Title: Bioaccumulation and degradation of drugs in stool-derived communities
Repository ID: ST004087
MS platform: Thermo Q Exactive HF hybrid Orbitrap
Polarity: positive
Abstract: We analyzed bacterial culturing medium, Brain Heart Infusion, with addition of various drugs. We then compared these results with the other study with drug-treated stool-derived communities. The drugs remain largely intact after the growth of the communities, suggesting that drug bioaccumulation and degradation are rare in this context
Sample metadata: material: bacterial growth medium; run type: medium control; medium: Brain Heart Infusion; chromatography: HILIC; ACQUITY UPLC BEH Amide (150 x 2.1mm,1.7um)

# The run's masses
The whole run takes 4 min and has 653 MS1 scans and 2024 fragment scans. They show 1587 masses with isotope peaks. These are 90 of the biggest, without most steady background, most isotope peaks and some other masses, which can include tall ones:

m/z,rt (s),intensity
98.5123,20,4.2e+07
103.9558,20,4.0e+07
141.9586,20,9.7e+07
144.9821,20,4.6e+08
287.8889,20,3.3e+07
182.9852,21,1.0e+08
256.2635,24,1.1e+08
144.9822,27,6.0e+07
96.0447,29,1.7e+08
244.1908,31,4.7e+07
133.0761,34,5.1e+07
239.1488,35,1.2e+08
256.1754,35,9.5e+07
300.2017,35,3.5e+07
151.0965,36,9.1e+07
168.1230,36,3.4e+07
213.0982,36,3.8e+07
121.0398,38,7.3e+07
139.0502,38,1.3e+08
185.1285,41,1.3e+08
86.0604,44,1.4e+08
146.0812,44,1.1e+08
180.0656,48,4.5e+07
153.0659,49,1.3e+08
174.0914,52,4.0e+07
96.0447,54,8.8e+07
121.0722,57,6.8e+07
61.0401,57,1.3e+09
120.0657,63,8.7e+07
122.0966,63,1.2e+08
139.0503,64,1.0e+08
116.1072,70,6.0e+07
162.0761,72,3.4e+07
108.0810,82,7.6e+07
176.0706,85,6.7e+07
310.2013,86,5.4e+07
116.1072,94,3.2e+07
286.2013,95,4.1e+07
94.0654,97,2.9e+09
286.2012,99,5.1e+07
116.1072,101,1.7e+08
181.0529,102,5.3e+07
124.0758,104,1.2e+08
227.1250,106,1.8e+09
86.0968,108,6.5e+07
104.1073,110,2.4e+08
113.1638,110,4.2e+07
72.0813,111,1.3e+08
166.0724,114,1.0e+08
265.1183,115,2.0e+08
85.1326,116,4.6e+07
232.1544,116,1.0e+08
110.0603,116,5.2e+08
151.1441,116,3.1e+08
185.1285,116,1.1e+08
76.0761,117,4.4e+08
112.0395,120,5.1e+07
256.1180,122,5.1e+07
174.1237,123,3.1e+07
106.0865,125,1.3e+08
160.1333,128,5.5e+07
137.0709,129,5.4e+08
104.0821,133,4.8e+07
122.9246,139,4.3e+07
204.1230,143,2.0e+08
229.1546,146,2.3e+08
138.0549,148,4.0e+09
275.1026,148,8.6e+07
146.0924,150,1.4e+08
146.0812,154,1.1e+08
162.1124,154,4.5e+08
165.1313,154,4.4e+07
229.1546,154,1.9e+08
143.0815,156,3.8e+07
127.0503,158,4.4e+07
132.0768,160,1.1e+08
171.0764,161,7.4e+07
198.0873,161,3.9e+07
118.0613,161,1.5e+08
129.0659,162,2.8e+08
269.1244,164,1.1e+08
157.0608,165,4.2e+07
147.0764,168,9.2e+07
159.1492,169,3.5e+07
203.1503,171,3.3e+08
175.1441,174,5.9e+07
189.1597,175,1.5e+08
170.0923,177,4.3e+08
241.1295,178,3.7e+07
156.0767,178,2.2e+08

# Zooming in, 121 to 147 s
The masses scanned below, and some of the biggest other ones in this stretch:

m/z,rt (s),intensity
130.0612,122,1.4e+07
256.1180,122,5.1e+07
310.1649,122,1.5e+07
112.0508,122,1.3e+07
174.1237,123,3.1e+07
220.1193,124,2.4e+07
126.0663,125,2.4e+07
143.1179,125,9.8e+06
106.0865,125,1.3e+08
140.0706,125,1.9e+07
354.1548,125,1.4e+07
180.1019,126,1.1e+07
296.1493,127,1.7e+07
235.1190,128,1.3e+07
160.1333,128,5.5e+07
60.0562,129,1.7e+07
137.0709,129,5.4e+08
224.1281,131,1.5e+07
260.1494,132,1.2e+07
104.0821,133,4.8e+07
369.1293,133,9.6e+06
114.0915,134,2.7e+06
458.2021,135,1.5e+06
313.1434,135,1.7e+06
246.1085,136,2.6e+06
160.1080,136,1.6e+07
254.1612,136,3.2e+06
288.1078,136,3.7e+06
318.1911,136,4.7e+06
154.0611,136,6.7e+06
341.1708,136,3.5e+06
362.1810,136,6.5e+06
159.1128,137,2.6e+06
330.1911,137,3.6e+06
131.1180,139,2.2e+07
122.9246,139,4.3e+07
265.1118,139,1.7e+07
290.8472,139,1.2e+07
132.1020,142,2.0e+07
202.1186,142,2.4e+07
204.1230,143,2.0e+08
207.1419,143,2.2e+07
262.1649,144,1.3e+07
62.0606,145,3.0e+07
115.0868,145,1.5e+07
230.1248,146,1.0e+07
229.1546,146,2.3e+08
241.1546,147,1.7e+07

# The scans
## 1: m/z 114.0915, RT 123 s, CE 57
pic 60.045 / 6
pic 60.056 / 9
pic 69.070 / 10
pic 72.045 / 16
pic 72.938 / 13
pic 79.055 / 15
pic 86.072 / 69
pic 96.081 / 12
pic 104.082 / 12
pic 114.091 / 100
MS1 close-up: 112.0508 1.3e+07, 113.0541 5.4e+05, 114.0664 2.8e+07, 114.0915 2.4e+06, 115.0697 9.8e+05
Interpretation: Composition C6H12NO+; not identified further. The spectrum may be mixed.

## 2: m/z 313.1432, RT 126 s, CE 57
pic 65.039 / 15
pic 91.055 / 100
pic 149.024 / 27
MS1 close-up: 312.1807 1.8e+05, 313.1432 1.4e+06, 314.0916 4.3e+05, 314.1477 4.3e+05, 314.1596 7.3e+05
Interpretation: Composition C19H21O4+; not identified further. (p = 1.00).
Peak assignments:
149.024 C8H5O3+
91.055 C7H7+
65.039 C5H5+

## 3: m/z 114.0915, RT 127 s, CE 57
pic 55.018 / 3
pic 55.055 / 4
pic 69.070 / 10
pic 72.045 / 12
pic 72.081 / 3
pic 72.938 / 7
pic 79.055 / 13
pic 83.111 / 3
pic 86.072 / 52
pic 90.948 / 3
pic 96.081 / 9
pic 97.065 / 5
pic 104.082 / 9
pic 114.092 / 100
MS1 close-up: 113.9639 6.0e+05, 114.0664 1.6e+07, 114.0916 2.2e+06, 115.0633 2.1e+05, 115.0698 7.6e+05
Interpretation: Composition C6H12NO+; not identified further. The spectrum may be mixed.

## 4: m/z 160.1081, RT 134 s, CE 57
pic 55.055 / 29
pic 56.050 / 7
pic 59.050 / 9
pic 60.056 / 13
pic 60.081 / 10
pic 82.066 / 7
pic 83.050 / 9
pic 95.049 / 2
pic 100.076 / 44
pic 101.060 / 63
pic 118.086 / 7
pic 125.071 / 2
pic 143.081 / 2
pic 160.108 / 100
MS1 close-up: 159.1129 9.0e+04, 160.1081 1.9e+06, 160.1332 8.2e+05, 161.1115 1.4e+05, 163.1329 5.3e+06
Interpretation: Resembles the [M+H]+ spectrum of 4-guanidinobutanoic acid (NC(N)=NCCCC(=O)O, m/z 146.0924); the precursor differs by +CH2. (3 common, 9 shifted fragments) So [M+H]+ of C6H13N3O2. The formula is firmer than the structure.
Peak assignments:
160.108 precursor
143.081 C6H11N2O2+ (NH3 lost)
125.071 C6H9N2O+ (H2O + NH3 lost)
118.086 C5H12NO2+ (CH2N2 lost)
101.060 C5H9O2+ (CH5N3 lost)
100.076 C5H10NO+ (CH4N2O lost)
83.050 C5H7O+ (CH7N3O lost)
82.066 C5H8N+ (CH6N2O2 lost)
59.050 C3H7O+
56.050 C3H6N+
55.055 C4H7+

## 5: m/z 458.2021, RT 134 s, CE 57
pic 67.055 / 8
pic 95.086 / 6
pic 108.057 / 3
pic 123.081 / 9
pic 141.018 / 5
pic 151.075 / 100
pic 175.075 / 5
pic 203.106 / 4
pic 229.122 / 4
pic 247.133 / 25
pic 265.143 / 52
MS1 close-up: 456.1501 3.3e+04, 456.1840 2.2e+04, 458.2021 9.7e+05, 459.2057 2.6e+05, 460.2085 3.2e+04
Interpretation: Likely formula C21H28O10 ([M+NH4]+, ion C21H32NO10+). (p = 0.97).
Peak assignments:
265.143 C15H21O4+
247.133 C15H19O3+
175.075 C11H11O2+
151.075 C9H11O2+
141.018 C6H5O4+
123.081 C8H11O+
95.086 C7H11+
67.055 C5H7+
Chance of each structure for C21H28O10 [M+NH4]+:
22% gamma-CEHC glucuronide, Cc1c(OC2OC(C(=O)O)C(O)C(O)C2O)cc2c(c1C)OC(C)(CCC(=O)O)CC2
78% other

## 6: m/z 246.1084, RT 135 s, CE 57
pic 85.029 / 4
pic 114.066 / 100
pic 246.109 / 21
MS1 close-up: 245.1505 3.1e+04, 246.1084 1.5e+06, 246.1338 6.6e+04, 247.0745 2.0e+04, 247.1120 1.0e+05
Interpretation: Likely formula C9H15N3O5 ([M+H]+, ion C9H16N3O5+). (p = 0.88).
Peak assignments:
246.109 precursor
114.066 C4H8N3O+

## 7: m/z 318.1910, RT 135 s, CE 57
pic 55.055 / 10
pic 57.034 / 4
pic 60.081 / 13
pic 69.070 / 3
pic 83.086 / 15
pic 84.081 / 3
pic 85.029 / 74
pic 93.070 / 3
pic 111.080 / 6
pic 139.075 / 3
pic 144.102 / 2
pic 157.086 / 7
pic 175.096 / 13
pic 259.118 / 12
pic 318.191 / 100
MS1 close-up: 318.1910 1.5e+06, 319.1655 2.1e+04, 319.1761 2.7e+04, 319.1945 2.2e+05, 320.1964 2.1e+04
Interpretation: Tentatively the lipid CAR 8:1;O2 (C15H27NO6, [M+H]+). (p = 0.69).
Peak assignments:
318.191 precursor
259.118 C12H19O6+ (C3H9N lost)
175.096 C8H15O4+
157.086 C8H13O3+
139.075 C8H11O2+
111.080 C7H11O+
93.070 C7H9+
85.029 C4H5O2+
83.086 C6H11+
69.070 C5H9+
60.081 C3H10N+
57.034 C3H5O+
55.055 C4H7+

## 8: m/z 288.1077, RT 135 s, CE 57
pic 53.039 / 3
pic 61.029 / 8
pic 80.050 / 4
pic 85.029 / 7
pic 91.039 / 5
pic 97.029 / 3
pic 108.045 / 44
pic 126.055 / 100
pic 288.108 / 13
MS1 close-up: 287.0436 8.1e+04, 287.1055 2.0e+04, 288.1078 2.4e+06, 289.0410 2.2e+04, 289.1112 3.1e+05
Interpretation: Level 3: related to the [M+H]+ ion of 2-methyl-3-[(2S,3R,4S,5S,6R)-3,4,5-trihydroxy-6-(hydroxymethyl)oxan-2-yl]oxypyran-4-one, Cc1occc(=O)c1OC1OC(CO)C(O)C(O)C1O, with +HN -O (-0.9840 Da). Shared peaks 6, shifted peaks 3. Likely C12H17NO7, observed as [M+H]+. Most simply O replaced by NH (such as acid to amide), position undetermined. The formula is firmer than the structure.
Peak assignments:
288.108 precursor
126.055 C6H8NO2+
108.045 C6H6NO+
97.029 C5H5O2+
85.029 C4H5O2+
80.050 C5H6N+
61.029 C2H5O2+
53.039 C4H5+

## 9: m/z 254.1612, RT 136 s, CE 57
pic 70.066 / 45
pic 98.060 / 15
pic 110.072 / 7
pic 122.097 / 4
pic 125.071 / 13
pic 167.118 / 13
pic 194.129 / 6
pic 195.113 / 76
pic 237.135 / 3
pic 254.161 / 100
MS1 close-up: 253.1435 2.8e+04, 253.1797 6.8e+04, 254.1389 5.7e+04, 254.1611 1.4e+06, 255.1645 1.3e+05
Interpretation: [M+H]+ of C11H19N5O2; a weak lead is Verpacamide A, NC(N)=NCCCC1NC(=O)C2CCCN2C1=O or something close to it. (p = 0.57).
Peak assignments:
254.161 precursor
195.113 C10H15N2O2+ (CH5N3 lost)
194.129 C10H16N3O+ (CH4N2O lost)
167.118 C9H15N2O+ (C2H5N3O lost)
125.071 C6H9N2O+
122.097 C8H12N+
110.072 C5H8N3+
98.060 C5H8NO+
70.066 C4H8N+

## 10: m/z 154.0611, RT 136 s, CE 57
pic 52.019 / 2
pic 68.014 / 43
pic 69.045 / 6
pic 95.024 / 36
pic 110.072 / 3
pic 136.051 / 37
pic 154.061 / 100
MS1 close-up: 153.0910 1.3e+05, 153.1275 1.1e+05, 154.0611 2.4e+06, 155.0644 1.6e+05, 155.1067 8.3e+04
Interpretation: Likely 4-amino-2-methylpyrimidine-5-carboxylic acid, Cc1ncc(C(=O)O)c(N)n1 (C6H7N3O2, [M+H]+). (p = 0.72).
Peak assignments:
154.061 precursor
136.051 C6H6N3O+ (H2O lost)
110.072 C5H8N3+ (CO2 lost)
95.024 C4H3N2O+ (C2H5NO lost)
69.045 C3H5N2+ (C3H3NO2 lost)
68.014 C3H2NO+ (C3H6N2O lost)
52.019 C3H2N+
Chance of each structure for C6H7N3O2 [M+H]+:
72% 4-amino-2-methylpyrimidine-5-carboxylic acid, Cc1ncc(C(=O)O)c(N)n1
28% other

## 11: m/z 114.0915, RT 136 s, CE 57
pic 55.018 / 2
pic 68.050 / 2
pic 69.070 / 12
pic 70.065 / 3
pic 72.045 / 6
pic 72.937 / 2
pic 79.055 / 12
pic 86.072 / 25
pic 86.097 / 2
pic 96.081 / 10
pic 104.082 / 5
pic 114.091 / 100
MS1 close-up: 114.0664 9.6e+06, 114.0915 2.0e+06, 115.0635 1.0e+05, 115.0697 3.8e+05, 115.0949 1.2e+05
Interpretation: Tentatively Caprolactam, OC1=NCCCCC1 (C6H11NO, [M+H]+). (p = 0.65) The spectrum may be mixed.
Peak assignments:
114.091 precursor
96.081 C6H10N+ (H2O lost)
86.097 C5H12N+ (CO lost)
79.055 C6H7+ (H2O + NH3 lost)
72.045 C3H6NO+ (C3H6 lost)
70.065 C4H8N+ (C2H4O lost)
69.070 C5H9+ (CH3NO lost)
68.050 C4H6N+ (C2H6O lost)
55.018 C3H3O+ (C3H9N lost)
Chance of each structure:
65% Caprolactam, OC1=NCCCCC1 as [M+H]+
4% Aminocaproic acid, NCCCCCC(=O)O as [M+H-H2O]+
31% other

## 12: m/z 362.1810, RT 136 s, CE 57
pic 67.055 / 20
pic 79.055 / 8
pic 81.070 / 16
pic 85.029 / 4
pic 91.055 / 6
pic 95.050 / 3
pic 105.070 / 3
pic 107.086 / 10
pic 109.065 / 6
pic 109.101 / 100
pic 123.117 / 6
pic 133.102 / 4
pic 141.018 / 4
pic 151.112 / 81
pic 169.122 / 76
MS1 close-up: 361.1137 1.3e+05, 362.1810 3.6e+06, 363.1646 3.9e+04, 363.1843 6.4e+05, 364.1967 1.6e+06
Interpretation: Likely formula C16H24O8 ([M+NH4]+, ion C16H28NO8+). (p = 0.96).
Peak assignments:
169.122 C10H17O2+
151.112 C10H15O+
141.018 C6H5O4+
123.117 C9H15+
109.101 C8H13+
109.065 C7H9O+
107.086 C8H11+
91.055 C7H7+
81.070 C6H9+
79.055 C6H7+
67.055 C5H7+

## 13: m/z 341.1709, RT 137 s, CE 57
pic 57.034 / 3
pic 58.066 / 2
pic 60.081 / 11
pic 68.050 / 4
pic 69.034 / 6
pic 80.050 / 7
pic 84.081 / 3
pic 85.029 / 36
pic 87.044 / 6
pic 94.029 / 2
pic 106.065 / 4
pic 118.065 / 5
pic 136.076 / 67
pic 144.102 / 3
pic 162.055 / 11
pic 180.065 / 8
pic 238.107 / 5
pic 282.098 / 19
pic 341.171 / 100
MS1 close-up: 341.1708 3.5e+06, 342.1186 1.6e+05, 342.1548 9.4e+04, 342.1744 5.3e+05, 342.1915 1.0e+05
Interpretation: Ion formula probably C16H25N2O6+. (p = 0.66).
Peak assignments:
341.171 precursor
282.098 C13H16NO6+ (C3H9N lost)
180.065 C9H10NO3+
162.055 C9H8NO2+
144.102 C7H14NO2+
136.076 C8H10NO+
118.065 C8H8N+
106.065 C7H8N+
87.044 C4H7O2+
85.029 C4H5O2+
84.081 C5H10N+
80.050 C5H6N+
69.034 C4H5O+
68.050 C4H6N+
60.081 C3H10N+
57.034 C3H5O+

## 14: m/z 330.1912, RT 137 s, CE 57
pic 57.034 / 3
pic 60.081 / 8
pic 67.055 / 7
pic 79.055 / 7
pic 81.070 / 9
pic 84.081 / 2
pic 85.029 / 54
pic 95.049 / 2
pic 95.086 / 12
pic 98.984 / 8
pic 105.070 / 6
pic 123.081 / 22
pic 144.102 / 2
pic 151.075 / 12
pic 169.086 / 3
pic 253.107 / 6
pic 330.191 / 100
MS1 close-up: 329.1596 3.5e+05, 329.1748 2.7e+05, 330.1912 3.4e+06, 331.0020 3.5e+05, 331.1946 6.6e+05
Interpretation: acylcarnitine; CAR 9:2;O2; C16H27NO6; [M+H]+. The places of the oxygens and of any double bond are not determined.
Peak assignments:
330.191 precursor
253.107 C13H17O5+
169.086 C9H13O3+
151.075 C9H11O2+
144.102 C7H14NO2+
123.081 C8H11O+
105.070 C8H9+
95.086 C7H11+
95.049 C6H7O+
85.029 C4H5O2+
81.070 C6H9+
79.055 C6H7+
67.055 C5H7+
60.081 C3H10N+
57.034 C3H5O+

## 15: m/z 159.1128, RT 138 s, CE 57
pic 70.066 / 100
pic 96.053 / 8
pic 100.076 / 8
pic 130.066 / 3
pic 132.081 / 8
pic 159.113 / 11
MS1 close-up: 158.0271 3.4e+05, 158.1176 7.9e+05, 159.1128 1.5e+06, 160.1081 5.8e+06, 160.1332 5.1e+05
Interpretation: Likely formula C7H14N2O2 ([M+H]+, ion C7H15N2O2+). (p = 0.78).
Peak assignments:
159.113 precursor
100.076 C5H10NO+ (C2H5NO lost)
70.066 C4H8N+ (C3H7NO2 lost)

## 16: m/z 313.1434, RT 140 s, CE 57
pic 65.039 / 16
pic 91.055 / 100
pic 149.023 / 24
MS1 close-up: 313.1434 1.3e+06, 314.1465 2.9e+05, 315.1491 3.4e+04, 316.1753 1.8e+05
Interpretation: [M+H]+ of C19H20O4; probably Benzyl butyl phthalate, CCCCOC(=O)c1ccccc1C(=O)OCc1ccccc1 or a near isomer. (p = 0.85).
Peak assignments:
149.023 C8H5O3+
91.055 C7H7+
65.039 C5H5+

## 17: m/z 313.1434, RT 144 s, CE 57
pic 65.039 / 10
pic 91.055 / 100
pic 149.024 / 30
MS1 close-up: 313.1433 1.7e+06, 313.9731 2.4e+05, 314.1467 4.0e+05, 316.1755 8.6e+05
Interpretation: [M+H]+ of C19H20O4; probably Benzyl butyl phthalate, CCCCOC(=O)c1ccccc1C(=O)OCc1ccccc1 or a near isomer. (p = 0.85).
Peak assignments:
149.024 C8H5O3+
91.055 C7H7+
65.039 C5H5+

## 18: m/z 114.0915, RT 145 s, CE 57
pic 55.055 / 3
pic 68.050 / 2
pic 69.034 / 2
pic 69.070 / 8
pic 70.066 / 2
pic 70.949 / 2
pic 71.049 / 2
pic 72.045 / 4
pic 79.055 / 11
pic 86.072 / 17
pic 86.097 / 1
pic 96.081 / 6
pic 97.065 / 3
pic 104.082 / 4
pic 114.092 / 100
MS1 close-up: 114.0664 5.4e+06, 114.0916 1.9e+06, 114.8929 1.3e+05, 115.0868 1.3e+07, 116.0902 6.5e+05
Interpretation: Composition C6H12NO+; not identified further. (p = 0.99) The spectrum may be mixed.
Peak assignments:
114.092 precursor
97.065 C6H9O+ (NH3 lost)
96.081 C6H10N+ (H2O lost)
86.097 C5H12N+ (CO lost)
79.055 C6H7+ (H2O + NH3 lost)
72.045 C3H6NO+ (C3H6 lost)
71.049 C4H7O+ (C2H5N lost)
70.066 C4H8N+ (C2H4O lost)
69.070 C5H9+ (CH3NO lost)
69.034 C4H5O+ (C2H7N lost)
68.050 C4H6N+ (C2H6O lost)
55.055 C4H7+ (C2H5NO lost)

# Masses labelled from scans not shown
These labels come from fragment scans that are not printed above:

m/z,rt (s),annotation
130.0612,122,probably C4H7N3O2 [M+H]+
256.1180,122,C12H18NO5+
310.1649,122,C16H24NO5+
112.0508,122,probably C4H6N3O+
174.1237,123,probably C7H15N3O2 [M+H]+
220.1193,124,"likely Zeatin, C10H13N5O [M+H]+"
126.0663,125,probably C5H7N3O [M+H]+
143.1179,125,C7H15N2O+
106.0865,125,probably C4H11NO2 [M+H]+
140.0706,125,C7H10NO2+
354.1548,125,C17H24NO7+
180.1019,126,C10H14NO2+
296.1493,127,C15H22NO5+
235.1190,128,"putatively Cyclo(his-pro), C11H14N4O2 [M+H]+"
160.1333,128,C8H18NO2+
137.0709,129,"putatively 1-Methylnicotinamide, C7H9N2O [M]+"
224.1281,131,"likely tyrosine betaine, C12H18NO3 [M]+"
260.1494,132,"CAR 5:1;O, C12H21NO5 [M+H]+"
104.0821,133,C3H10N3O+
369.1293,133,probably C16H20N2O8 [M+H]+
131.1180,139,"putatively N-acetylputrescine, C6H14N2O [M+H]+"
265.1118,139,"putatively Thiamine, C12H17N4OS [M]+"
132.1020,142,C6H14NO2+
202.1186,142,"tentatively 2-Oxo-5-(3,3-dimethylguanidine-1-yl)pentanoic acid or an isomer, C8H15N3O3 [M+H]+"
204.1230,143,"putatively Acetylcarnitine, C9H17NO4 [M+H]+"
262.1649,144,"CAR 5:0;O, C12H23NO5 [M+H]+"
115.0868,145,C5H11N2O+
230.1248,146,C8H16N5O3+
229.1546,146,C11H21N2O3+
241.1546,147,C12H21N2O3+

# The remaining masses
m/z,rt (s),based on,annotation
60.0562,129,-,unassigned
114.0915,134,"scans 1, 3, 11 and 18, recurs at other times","tentatively Caprolactam, C6H11NO [M+H]+ (the spectrum may be mixed), usually a lab contaminant (perhaps background, or a peak's tail)"
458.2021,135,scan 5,probably C21H28O10 [M+NH4]+
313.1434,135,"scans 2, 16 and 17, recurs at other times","likely Benzyl butyl phthalate or an isomer, C19H20O4 [M+H]+, usually a lab contaminant (perhaps background, or a peak's tail)"
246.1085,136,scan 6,probably C9H15N3O5 [M+H]+
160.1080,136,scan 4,probably C6H13N3O2 [M+H]+
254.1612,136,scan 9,"tentatively Verpacamide A or an isomer, C11H19N5O2 [M+H]+"
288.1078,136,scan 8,probably C12H17NO7 [M+H]+
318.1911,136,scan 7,"tentatively CAR 8:1;O2, C15H27NO6 [M+H]+"
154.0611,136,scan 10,"likely 4-amino-2-methylpyrimidine-5-carboxylic acid, C6H7N3O2 [M+H]+"
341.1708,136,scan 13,tentatively C16H25N2O6+
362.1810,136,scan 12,probably C16H24O8 [M+NH4]+
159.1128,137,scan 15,probably C7H14N2O2 [M+H]+
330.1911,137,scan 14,"CAR 9:2;O2, C16H27NO6 [M+H]+"
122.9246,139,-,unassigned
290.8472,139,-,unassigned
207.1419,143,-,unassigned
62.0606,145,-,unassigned